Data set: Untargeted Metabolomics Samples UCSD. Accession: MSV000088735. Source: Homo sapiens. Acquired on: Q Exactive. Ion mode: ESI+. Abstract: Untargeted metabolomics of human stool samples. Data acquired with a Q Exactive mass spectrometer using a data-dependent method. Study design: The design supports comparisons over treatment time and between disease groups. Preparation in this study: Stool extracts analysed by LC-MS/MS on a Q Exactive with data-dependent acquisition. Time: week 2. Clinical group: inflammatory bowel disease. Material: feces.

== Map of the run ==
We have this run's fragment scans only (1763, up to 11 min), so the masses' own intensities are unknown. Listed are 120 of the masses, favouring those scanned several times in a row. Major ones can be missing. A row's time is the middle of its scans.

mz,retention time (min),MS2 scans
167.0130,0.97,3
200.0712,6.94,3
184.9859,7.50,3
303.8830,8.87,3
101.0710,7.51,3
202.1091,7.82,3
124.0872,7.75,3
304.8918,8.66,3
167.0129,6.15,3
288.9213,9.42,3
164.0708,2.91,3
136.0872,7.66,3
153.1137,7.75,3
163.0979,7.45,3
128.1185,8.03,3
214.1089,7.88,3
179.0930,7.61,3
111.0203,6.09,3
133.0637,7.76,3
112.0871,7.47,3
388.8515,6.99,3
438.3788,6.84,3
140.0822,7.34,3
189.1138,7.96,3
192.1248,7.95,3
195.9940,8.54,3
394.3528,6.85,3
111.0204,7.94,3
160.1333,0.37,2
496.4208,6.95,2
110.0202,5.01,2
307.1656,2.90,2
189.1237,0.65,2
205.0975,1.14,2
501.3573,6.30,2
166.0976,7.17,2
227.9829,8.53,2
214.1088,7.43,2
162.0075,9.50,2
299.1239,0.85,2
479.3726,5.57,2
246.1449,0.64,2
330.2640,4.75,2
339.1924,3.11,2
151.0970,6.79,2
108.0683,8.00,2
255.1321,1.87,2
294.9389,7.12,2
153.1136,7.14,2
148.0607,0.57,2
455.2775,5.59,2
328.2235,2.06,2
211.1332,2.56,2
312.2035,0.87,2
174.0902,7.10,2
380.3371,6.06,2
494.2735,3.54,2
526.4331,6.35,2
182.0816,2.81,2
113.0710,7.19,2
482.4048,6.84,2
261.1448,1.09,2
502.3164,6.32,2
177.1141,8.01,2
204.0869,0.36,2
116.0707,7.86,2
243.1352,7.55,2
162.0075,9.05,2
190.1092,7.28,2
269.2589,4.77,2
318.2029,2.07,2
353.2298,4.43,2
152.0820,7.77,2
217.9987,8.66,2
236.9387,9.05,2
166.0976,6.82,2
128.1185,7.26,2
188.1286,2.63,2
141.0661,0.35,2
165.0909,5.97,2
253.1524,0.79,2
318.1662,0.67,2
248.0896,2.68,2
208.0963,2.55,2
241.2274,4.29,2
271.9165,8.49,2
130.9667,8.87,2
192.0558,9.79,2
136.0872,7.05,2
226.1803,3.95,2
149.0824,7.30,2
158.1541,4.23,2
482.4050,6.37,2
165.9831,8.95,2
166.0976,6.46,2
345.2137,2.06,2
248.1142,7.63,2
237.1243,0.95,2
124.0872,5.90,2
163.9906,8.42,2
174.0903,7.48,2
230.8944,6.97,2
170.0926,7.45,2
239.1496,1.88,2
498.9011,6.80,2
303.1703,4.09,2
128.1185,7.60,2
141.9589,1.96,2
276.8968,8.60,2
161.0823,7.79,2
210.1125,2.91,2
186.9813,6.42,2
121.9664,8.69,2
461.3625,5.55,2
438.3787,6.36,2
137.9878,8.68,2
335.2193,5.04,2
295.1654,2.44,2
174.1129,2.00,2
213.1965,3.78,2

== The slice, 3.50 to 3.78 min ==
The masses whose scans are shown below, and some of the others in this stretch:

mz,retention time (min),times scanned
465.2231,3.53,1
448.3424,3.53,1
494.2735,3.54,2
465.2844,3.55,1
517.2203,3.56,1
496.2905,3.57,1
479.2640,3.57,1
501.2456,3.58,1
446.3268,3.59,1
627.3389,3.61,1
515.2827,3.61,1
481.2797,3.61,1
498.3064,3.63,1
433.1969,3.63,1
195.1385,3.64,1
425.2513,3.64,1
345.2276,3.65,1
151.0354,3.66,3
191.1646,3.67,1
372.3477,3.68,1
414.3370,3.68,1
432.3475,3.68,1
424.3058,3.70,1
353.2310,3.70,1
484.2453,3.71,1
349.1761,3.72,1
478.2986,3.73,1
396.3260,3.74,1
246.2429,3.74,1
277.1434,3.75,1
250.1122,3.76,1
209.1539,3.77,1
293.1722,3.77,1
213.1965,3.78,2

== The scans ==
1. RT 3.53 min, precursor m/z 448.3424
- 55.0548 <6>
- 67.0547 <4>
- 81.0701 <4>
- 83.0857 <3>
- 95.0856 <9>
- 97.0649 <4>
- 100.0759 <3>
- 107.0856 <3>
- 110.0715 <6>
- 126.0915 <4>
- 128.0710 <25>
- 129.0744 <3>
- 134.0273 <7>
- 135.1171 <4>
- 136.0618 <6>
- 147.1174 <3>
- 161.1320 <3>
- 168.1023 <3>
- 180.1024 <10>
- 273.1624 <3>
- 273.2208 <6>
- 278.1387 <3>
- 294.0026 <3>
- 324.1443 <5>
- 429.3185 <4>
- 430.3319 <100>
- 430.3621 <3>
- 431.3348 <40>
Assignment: The ion is C27H46NO4+. Estimated probability 0.99.
Annotated peaks: m/z 55.0548 C4H7+ | m/z 67.0547 C5H7+ | m/z 81.0701 C6H9+ | m/z 95.0856 C7H11+ | m/z 128.0710 C6H10NO2+ | m/z 135.1171 C10H15+ | m/z 180.1024 C10H14NO2+ | m/z 273.2208 C19H29O+ | m/z 430.3319 C27H44NO3+

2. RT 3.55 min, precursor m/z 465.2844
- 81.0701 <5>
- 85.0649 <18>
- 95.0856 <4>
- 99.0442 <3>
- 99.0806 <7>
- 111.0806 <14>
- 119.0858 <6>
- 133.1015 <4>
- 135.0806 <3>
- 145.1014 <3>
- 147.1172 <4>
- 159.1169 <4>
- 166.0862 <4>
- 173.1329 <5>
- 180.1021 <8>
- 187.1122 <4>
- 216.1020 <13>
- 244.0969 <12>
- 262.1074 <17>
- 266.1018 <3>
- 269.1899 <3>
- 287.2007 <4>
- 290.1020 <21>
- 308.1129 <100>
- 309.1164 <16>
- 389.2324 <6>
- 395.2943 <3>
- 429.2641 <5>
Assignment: The ion is C26H41O7+. This scan alone may not settle the call. Much of the strong signal is not assigned to this ion.

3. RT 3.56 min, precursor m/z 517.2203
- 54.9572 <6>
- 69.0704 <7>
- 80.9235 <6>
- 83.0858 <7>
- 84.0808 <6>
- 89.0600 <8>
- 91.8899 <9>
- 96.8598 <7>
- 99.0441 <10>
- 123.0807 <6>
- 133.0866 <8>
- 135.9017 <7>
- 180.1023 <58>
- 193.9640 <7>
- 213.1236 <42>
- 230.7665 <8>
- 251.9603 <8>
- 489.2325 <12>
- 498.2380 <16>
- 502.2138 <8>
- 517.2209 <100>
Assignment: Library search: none. No confident formula. By mass alone: 133.0866 C6H13O3+, 123.0807 C8H11O+, 99.0441 C5H7O2+, 89.0600 C4H9O2+, 84.0808 C5H10N+, 83.0858 C6H11+, 69.0704 C5H9+.

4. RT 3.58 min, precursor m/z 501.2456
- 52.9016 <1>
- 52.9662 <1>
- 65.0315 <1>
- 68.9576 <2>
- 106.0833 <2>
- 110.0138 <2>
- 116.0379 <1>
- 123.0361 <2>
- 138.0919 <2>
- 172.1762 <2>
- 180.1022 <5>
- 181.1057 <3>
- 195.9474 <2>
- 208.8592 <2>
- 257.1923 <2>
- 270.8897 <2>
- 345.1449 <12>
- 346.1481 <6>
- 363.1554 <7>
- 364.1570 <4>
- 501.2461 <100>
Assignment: The ion is C26H38NaO8+. Another ion of the same compound would help confirm this.

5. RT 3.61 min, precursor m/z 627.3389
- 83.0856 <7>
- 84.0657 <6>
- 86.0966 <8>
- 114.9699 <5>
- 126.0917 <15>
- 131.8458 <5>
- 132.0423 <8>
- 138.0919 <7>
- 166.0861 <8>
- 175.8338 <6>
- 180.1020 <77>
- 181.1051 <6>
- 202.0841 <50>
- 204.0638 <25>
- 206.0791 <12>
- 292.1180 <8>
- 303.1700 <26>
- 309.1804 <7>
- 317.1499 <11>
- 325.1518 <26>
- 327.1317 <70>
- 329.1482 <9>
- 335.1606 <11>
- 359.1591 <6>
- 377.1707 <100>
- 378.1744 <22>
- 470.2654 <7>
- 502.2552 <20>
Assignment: C33H47N4O8+; most likely C33H46N4O8 as [M+H]+. No structure assigned. This scan alone may not settle the call. Estimated probability 0.87.
Annotated peaks: m/z 83.0856 C6H11+ | m/z 86.0966 C5H12N+ | m/z 126.0917 C7H12NO+ | m/z 138.0919 C8H12NO+ | m/z 166.0861 C9H12NO2+ | m/z 180.1020 C10H14NO2+ | m/z 292.1180 C15H18NO5+ | m/z 303.1700 C17H23N2O3+ | m/z 309.1804 C16H25N2O4+ | m/z 317.1499 C17H21N2O4+ | m/z 325.1518 C14H21N4O5+ | m/z 327.1317 C15H21NO7+• | m/z 335.1606 C17H23N2O5+ | m/z 377.1707 C19H25N2O6+ | m/z 470.2654 C26H36N3O5+ | m/z 502.2552 C26H36N3O7+

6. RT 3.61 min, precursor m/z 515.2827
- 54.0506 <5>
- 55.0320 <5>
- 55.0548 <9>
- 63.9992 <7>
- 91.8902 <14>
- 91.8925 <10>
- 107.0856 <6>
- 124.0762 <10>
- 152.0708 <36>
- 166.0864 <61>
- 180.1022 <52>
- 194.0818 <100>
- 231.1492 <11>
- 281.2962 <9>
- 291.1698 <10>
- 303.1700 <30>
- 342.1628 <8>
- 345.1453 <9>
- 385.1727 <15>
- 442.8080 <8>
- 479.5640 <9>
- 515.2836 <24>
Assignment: Ion formula probably C28H37F2N4O3+. Estimated probability 0.65.
Annotated peaks: m/z 55.0548 C4H7+ | m/z 63.9992 CF2N+ | m/z 107.0856 C8H11+ | m/z 152.0708 C8H10NO2+ | m/z 166.0864 C9H12NO2+ | m/z 180.1022 C10H14NO2+ | m/z 194.0818 C10H12NO3+ | m/z 231.1492 C14H19N2O+ | m/z 291.1698 C16H23N2O3+ | m/z 303.1700 C17H23N2O3+ | m/z 385.1727 C22H23F2N2O2+ | m/z 515.2836 C28H37F2N4O3+ (precursor)

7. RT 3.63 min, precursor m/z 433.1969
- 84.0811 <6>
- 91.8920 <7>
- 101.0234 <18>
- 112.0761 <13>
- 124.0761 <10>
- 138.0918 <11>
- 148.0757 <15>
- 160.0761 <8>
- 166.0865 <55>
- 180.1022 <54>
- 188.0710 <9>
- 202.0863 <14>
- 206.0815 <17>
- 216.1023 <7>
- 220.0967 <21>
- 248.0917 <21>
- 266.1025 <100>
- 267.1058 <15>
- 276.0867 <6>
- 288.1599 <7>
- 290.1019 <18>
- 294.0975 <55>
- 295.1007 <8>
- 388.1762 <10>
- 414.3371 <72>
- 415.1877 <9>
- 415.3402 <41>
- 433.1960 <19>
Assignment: C22H29N2O7+; most likely C22H28N2O7 as [M+H]+. No structure assigned. This scan alone may not settle the call. Estimated probability 0.72.
Annotated peaks: m/z 84.0811 C5H10N+ | m/z 101.0234 C4H5O3+ | m/z 112.0761 C6H10NO+ | m/z 124.0761 C7H10NO+ | m/z 138.0918 C8H12NO+ | m/z 148.0757 C9H10NO+ | m/z 160.0761 C10H10NO+ | m/z 166.0865 C9H12NO2+ | m/z 180.1022 C10H14NO2+ | m/z 188.0710 C11H10NO2+ | m/z 202.0863 C12H12NO2+ | m/z 206.0815 C11H12NO3+ | m/z 216.1023 C13H14NO2+ | m/z 220.0967 C12H14NO3+ | m/z 248.0917 C13H14NO4+ | m/z 266.1025 C13H16NO5+ | m/z 276.0867 C14H14NO5+ | m/z 288.1599 C17H22NO3+ | m/z 290.1019 C15H16NO5+ | m/z 294.0975 C14H16NO6+ | m/z 388.1762 C21H26NO6+ | m/z 415.1877 C22H27N2O6+ | m/z 433.1960 C22H29N2O7+ (precursor)

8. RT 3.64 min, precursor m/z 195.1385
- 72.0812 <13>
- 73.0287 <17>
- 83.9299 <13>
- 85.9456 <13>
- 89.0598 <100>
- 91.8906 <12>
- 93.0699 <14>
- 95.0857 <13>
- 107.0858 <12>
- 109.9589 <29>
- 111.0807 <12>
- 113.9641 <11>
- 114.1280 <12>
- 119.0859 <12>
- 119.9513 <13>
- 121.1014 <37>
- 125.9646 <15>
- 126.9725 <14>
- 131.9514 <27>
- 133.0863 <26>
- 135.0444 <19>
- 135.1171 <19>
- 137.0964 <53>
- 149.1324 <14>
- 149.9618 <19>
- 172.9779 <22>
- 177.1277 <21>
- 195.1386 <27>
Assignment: C12H19O2+; most likely C12H18O2 as [M+H]+. No structure assigned. Estimated probability 0.90.
Annotated peaks: m/z 73.0287 C3H5O2+ | m/z 93.0699 C7H9+ | m/z 95.0857 C7H11+ | m/z 107.0858 C8H11+ | m/z 111.0807 C7H11O+ | m/z 119.0859 C9H11+ | m/z 121.1014 C9H13+ | m/z 135.1171 C10H15+ | m/z 137.0964 C9H13O+ | m/z 149.1324 C11H17+ | m/z 177.1277 C12H17O+ | m/z 195.1386 C12H19O2+ (precursor)

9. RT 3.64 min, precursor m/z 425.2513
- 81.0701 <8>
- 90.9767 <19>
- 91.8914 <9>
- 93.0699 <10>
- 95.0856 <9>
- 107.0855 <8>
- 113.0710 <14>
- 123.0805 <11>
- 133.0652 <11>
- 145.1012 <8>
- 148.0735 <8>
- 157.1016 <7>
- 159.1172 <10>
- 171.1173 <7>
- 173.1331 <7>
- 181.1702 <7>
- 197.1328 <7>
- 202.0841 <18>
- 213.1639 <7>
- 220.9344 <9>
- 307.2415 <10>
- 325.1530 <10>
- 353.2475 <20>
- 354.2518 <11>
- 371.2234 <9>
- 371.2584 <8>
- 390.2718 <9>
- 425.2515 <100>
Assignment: Ion formula probably C21H38NaO7+. Another ion of the same compound would help confirm this.

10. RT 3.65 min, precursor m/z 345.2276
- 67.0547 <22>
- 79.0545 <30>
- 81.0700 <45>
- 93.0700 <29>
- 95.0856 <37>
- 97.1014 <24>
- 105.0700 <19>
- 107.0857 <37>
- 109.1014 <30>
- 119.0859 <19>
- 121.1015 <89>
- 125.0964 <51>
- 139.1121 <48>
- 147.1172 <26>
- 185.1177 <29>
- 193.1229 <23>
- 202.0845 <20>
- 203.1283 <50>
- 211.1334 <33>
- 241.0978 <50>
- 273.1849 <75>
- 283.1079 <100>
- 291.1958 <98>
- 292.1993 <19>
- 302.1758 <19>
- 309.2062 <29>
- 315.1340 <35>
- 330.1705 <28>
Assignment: C18H33O6+; most likely C18H32O6 as [M+H]+. No structure assigned. Estimated probability 0.77.
Annotated peaks: m/z 67.0547 C5H7+ | m/z 79.0545 C6H7+ | m/z 81.0700 C6H9+ | m/z 93.0700 C7H9+ | m/z 95.0856 C7H11+ | m/z 97.1014 C7H13+ | m/z 105.0700 C8H9+ | m/z 107.0857 C8H11+ | m/z 109.1014 C8H13+ | m/z 119.0859 C9H11+ | m/z 121.1015 C9H13+ | m/z 125.0964 C8H13O+ | m/z 139.1121 C9H15O+ | m/z 147.1172 C11H15+ | m/z 185.1177 C10H17O3+ | m/z 203.1283 C10H19O4+ | m/z 211.1334 C12H19O3+ | m/z 273.1849 C18H25O2+ | m/z 291.1958 C18H27O3+ | m/z 309.2062 C18H29O4+

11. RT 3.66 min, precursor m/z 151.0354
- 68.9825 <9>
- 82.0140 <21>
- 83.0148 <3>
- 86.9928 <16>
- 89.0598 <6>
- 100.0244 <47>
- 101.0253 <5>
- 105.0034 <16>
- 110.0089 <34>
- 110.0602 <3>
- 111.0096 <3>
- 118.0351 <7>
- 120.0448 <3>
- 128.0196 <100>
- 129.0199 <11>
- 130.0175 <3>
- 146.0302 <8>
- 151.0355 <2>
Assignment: Likely magnesium adduct ion: MgC5H7N2O2+. Estimated probability 0.79.

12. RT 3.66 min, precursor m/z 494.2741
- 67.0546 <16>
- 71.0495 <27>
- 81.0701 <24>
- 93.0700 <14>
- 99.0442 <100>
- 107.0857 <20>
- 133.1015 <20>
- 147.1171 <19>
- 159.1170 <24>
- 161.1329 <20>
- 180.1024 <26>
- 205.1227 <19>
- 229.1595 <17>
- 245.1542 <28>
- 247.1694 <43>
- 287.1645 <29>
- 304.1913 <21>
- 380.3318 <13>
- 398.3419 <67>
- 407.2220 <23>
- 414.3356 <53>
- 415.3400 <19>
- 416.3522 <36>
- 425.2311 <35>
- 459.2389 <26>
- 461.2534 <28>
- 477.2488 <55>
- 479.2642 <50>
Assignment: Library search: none. No confident formula. Precursor loses NH3 to 477.2488. By mass alone: 161.1329 C12H17+, 159.1170 C12H15+, 147.1171 C11H15+, 133.1015 C10H13+, 107.0857 C8H11+, 99.0442 C5H7O2+, 93.0700 C7H9+, 81.0701 C6H9+, 71.0495 C4H7O+, 67.0546 C5H7+.

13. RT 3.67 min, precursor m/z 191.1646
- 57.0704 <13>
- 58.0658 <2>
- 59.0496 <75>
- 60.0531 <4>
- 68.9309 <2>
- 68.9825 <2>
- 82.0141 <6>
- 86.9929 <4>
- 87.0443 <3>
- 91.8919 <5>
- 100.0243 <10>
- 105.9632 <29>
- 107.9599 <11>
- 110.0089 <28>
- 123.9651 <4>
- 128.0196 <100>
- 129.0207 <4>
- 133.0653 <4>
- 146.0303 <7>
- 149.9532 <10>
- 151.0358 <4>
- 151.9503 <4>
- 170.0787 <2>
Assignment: C10H23O3+; most likely C10H22O3 as [M+H]+. No structure assigned. Much of the strong signal is not assigned to this ion.

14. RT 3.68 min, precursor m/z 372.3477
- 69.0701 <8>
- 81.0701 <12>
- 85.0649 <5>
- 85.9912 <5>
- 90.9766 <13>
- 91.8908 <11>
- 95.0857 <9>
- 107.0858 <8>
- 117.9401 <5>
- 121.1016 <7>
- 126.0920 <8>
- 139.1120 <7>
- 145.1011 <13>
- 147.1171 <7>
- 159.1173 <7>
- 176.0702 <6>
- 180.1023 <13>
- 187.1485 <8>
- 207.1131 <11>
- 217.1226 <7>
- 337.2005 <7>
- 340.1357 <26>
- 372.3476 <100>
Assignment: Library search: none. No confident formula. By mass alone: 159.1173 C12H15+, 147.1171 C11H15+, 145.1011 C11H13+, 139.1120 C9H15O+, 126.0920 C7H12NO+, 121.1016 C9H13+, 107.0858 C8H11+, 95.0857 C7H11+, 85.0649 C5H9O+, 81.0701 C6H9+, 69.0701 C5H9+.

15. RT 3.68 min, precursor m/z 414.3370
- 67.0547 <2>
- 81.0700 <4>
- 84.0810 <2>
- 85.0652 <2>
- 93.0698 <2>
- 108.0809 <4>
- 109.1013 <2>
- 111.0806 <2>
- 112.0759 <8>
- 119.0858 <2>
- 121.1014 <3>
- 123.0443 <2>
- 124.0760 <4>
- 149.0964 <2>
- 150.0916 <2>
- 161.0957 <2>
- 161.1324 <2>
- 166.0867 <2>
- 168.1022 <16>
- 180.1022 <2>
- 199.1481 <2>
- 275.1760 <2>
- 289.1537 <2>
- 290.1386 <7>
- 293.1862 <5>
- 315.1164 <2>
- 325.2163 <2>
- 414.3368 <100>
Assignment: Ion formula probably C27H44NO2+. Estimated probability 0.55.
Annotated peaks: m/z 67.0547 C5H7+ | m/z 81.0700 C6H9+ | m/z 84.0810 C5H10N+ | m/z 85.0652 C5H9O+ | m/z 93.0698 C7H9+ | m/z 108.0809 C7H10N+ | m/z 109.1013 C8H13+ | m/z 111.0806 C7H11O+ | m/z 112.0759 C6H10NO+ | m/z 119.0858 C9H11+ | m/z 121.1014 C9H13+ | m/z 123.0443 C7H7O2+ | m/z 124.0760 C7H10NO+ | m/z 149.0964 C10H13O+ | m/z 150.0916 C9H12NO+ | m/z 161.0957 C11H13O+ | m/z 161.1324 C12H17+ | m/z 166.0867 C9H12NO2+ | m/z 168.1022 C9H14NO2+ | m/z 180.1022 C10H14NO2+ | m/z 199.1481 C15H19+ | m/z 414.3368 C27H44NO2+ (precursor)

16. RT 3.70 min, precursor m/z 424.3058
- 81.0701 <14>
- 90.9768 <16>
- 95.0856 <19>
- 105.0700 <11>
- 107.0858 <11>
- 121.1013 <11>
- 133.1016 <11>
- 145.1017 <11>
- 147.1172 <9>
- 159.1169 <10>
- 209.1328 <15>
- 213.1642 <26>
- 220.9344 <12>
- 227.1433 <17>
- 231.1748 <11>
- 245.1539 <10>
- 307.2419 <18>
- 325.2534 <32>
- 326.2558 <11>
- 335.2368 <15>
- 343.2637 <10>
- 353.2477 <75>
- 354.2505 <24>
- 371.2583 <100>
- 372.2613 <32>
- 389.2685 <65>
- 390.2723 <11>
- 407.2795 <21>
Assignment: Likely 3-alpha-7-beta-12-keto, CC(CCC(=O)O)C1CCC2C3C(O)CC4CC(O)CCC4(C)C3CC(=O)C12C or a close isomer (C24H38O5, [M+NH4]+). Estimated probability 0.84.
Annotated peaks: m/z 81.0701 C6H9+ | m/z 95.0856 C7H11+ | m/z 105.0700 C8H9+ | m/z 107.0858 C8H11+ | m/z 121.1013 C9H13+ | m/z 133.1016 C10H13+ | m/z 145.1017 C11H13+ | m/z 147.1172 C11H15+ | m/z 159.1169 C12H15+ | m/z 209.1328 C16H17+ | m/z 213.1642 C16H21+ | m/z 227.1433 C16H19O+ | m/z 231.1748 C16H23O+ | m/z 307.2419 C23H31+ | m/z 325.2534 C23H33O+ | m/z 335.2368 C24H31O+ | m/z 343.2637 C23H35O2+ | m/z 353.2477 C24H33O2+ | m/z 371.2583 C24H35O3+ | m/z 389.2685 C24H37O4+ | m/z 407.2795 C24H39O5+
Ranked candidates for C24H38O5 [M+NH4]+: 46% 3-alpha-7-beta-12-keto, CC(CCC(=O)O)C1CCC2C3C(O)CC4CC(O)CCC4(C)C3CC(=O)C12C | 5% CC(CCC(=O)O)C1CCC2C3C(=O)C(O)C4CC(O)CCC4(C)C3CCC12C | 4% 3alpha,12beta-Dihydroxy-11-oxo-5beta-cholan-24-oic Acid, CC(CCC(=O)O)C1CCC2C3CCC4CC(O)CCC4(C)C3C(=O)C(O)C12C | 3% CC(CCC(=O)O)C1CCC2C3OC(=O)CC4CC(O)CCC4(C)C3CCC12C | 3% CC(CCC(=O)O)C1CC(=O)C2C3CCC4CC(O)CCC4(C)C3CC(O)C12C | 39% other

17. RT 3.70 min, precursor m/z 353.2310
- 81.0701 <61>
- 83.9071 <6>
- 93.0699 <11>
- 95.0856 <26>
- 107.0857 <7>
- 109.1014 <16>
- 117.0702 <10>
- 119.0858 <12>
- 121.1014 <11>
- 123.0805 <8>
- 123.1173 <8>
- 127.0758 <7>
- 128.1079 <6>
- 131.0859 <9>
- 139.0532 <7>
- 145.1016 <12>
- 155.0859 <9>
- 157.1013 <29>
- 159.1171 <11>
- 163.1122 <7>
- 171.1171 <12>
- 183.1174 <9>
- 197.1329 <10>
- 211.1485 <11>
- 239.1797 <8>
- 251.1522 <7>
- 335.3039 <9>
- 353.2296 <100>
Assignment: Ion formula probably C18H34NaO5+. This scan alone may not settle the call. Estimated probability 0.61.
Annotated peaks: m/z 81.0701 C6H9+ | m/z 93.0699 C7H9+ | m/z 95.0856 C7H11+ | m/z 107.0857 C8H11+ | m/z 109.1014 C8H13+ | m/z 117.0702 C9H9+ | m/z 119.0858 C9H11+ | m/z 121.1014 C9H13+ | m/z 123.0805 C8H11O+ | m/z 123.1173 C9H15+ | m/z 127.0758 C7H11O2+ | m/z 131.0859 C10H11+ | m/z 145.1016 C11H13+ | m/z 155.0859 C12H11+ | m/z 157.1013 C12H13+ | m/z 159.1171 C12H15+ | m/z 163.1122 C11H15O+ | m/z 171.1171 C13H15+ | m/z 183.1174 C14H15+ | m/z 197.1329 C15H17+ | m/z 211.1485 C16H19+ | m/z 353.2296 C18H34NaO5+ (precursor)

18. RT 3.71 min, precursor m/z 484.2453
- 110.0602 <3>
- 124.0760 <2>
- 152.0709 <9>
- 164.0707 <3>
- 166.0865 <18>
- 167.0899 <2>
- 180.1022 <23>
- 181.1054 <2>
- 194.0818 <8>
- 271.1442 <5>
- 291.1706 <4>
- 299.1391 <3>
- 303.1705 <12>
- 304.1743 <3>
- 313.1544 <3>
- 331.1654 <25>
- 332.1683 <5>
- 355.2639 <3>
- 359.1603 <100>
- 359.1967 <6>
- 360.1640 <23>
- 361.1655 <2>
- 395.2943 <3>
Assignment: C26H34N3O6+; most likely C26H33N3O6 as [M+H]+. No structure assigned. Estimated probability 0.93.
Annotated peaks: m/z 152.0709 C8H10NO2+ | m/z 166.0865 C9H12NO2+ | m/z 180.1022 C10H14NO2+ | m/z 194.0818 C10H12NO3+ | m/z 271.1442 C16H19N2O2+ | m/z 291.1706 C16H23N2O3+ | m/z 303.1705 C17H23N2O3+ | m/z 331.1654 C18H23N2O4+ | m/z 359.1603 C19H23N2O5+ | m/z 359.1967 C20H27N2O4+

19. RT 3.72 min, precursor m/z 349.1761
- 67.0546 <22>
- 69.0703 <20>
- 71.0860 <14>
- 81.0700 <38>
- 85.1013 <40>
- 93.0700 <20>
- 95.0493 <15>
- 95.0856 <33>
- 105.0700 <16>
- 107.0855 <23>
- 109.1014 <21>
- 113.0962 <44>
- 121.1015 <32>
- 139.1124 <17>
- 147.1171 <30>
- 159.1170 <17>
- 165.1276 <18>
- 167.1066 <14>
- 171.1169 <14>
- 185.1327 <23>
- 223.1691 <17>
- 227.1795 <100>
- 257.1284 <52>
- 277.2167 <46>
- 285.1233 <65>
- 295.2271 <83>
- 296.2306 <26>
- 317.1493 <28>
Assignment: C18H25N2O5+; most likely C18H24N2O5 as [M+H]+. No structure assigned. This scan alone may not settle the call. Estimated probability 0.86.
Annotated peaks: m/z 67.0546 C5H7+ | m/z 69.0703 C5H9+ | m/z 71.0860 C5H11+ | m/z 81.0700 C6H9+ | m/z 85.1013 C6H13+ | m/z 93.0700 C7H9+ | m/z 95.0493 C6H7O+ | m/z 95.0856 C7H11+ | m/z 105.0700 C8H9+ | m/z 107.0855 C8H11+ | m/z 109.1014 C8H13+ | m/z 113.0962 C7H13O+ | m/z 121.1015 C9H13+ | m/z 139.1124 C9H15O+ | m/z 147.1171 C11H15+ | m/z 159.1170 C12H15+ | m/z 165.1276 C11H17O+ | m/z 167.1066 C10H15O2+ | m/z 171.1169 C13H15+ | m/z 185.1327 C14H17+ | m/z 223.1691 C14H23O2+ | m/z 227.1795 C17H23+ | m/z 257.1284 C15H17N2O2+ | m/z 285.1233 C16H17N2O3+ | m/z 317.1493 C17H21N2O4+

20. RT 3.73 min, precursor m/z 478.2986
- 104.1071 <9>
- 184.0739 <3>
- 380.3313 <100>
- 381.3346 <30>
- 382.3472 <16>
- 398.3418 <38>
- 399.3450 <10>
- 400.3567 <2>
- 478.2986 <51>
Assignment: Ion formula probably C27H44NO4S+. Estimated probability 0.63. Class: Steroids and steroid derivatives.
Annotated peaks: m/z 104.1071 C5H14NO+ | m/z 380.3313 C27H42N+ | m/z 382.3472 C27H44N+ | m/z 398.3418 C27H44NO+ | m/z 478.2986 C27H44NO4S+ (precursor)

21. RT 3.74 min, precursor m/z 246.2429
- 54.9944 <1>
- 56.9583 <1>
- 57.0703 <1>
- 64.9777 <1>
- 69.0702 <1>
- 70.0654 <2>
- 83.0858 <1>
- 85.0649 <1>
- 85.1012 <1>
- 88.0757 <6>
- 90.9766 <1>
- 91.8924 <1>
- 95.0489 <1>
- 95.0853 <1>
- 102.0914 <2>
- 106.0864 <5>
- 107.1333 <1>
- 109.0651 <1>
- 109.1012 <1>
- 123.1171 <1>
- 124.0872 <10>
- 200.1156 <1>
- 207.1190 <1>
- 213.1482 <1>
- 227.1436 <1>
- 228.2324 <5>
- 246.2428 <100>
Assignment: The ion is C14H32NO2+. Estimated probability 1.00.
Annotated peaks: m/z 57.0703 C4H9+ | m/z 69.0702 C5H9+ | m/z 83.0858 C6H11+ | m/z 85.0649 C5H9O+ | m/z 85.1012 C6H13+ | m/z 95.0853 C7H11+ | m/z 109.1012 C8H13+ | m/z 123.1171 C9H15+ | m/z 228.2324 C14H30NO+ | m/z 246.2428 C14H32NO2+ (precursor)

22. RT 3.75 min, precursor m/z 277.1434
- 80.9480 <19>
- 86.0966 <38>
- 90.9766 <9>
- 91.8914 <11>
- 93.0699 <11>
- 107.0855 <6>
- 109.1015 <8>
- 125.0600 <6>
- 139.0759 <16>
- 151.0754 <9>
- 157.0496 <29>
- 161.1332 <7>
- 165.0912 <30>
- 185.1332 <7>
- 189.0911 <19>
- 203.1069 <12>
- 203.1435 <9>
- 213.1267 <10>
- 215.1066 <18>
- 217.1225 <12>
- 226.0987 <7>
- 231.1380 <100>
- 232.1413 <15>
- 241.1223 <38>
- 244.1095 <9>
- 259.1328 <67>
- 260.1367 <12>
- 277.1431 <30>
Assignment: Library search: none. No confident formula. Precursor loses H2O to 259.1328, 2 H2O to 241.1223, CH2O2 to 231.1380, C2H4O2 to 217.1225. By mass alone: 161.1332 C12H17+, 157.0496 C7H9O4+, 139.0759 C8H11O2+, 125.0600 C7H9O2+, 109.1015 C8H13+, 107.0855 C8H11+, 93.0699 C7H9+, 86.0966 C5H12N+. Commonly read as 86.0966 (leucine or isoleucine immonium), though other structures fit.

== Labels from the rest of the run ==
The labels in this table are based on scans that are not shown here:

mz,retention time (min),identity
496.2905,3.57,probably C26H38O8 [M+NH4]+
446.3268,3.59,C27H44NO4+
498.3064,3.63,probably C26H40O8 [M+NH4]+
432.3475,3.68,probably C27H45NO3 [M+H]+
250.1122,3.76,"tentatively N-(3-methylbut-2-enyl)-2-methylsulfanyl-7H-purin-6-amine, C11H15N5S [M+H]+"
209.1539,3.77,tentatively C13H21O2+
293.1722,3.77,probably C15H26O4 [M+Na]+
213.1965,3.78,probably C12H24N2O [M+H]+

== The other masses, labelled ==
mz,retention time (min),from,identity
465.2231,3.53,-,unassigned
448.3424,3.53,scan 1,C27H46NO4+
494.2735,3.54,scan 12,unassigned
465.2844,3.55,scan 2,probably C26H41O7+ (the spectrum may be mixed)
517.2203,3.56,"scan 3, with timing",probably [M+K]+ of the molecule that gives 496.2905 (C26H38O8)
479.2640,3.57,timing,probably [M+H]+ of the molecule that gives 496.2905 (C26H38O8)
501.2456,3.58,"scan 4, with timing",probably [M+Na]+ of the molecule that gives 496.2905 (C26H38O8)
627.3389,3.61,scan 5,probably C33H46N4O8 [M+H]+
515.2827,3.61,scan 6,tentatively C28H37F2N4O3+
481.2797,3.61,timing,probably [M+H]+ of the molecule that gives 498.3064 (C26H40O8)
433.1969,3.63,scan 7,probably C22H28N2O7 [M+H]+
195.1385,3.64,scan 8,probably C12H18O2 [M+H]+
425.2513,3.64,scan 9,tentatively C21H38NaO7+
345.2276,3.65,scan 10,probably C18H32O6 [M+H]+
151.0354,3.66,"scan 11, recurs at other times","probably a magnesium adduct ion (perhaps background, or a peak's tail)"
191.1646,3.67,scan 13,probably C10H22O3 [M+H]+ (the spectrum may be mixed)
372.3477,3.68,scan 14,unassigned
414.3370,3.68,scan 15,tentatively C27H44NO2+
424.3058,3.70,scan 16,"likely 3-alpha-7-beta-12-keto or an isomer, C24H38O5 [M+NH4]+"
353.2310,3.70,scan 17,tentatively C18H34NaO5+
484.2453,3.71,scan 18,probably C26H33N3O6 [M+H]+
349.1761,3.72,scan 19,probably C18H24N2O5 [M+H]+
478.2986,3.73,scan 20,tentatively C27H44NO4S+
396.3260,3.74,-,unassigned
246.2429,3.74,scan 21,C14H32NO2+
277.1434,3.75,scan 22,unassigned

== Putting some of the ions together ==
- At 3.57 min, 4 masses probably come from one molecule, C26H38O8: 496.2905 [M+NH4]+, 479.2640 [M+H]+, 501.2456 [M+Na]+ and 517.2203 [M+K]+.
- At 3.63 min, 2 masses probably come from one molecule, C26H40O8: 498.3064 [M+NH4]+ and 481.2797 [M+H]+.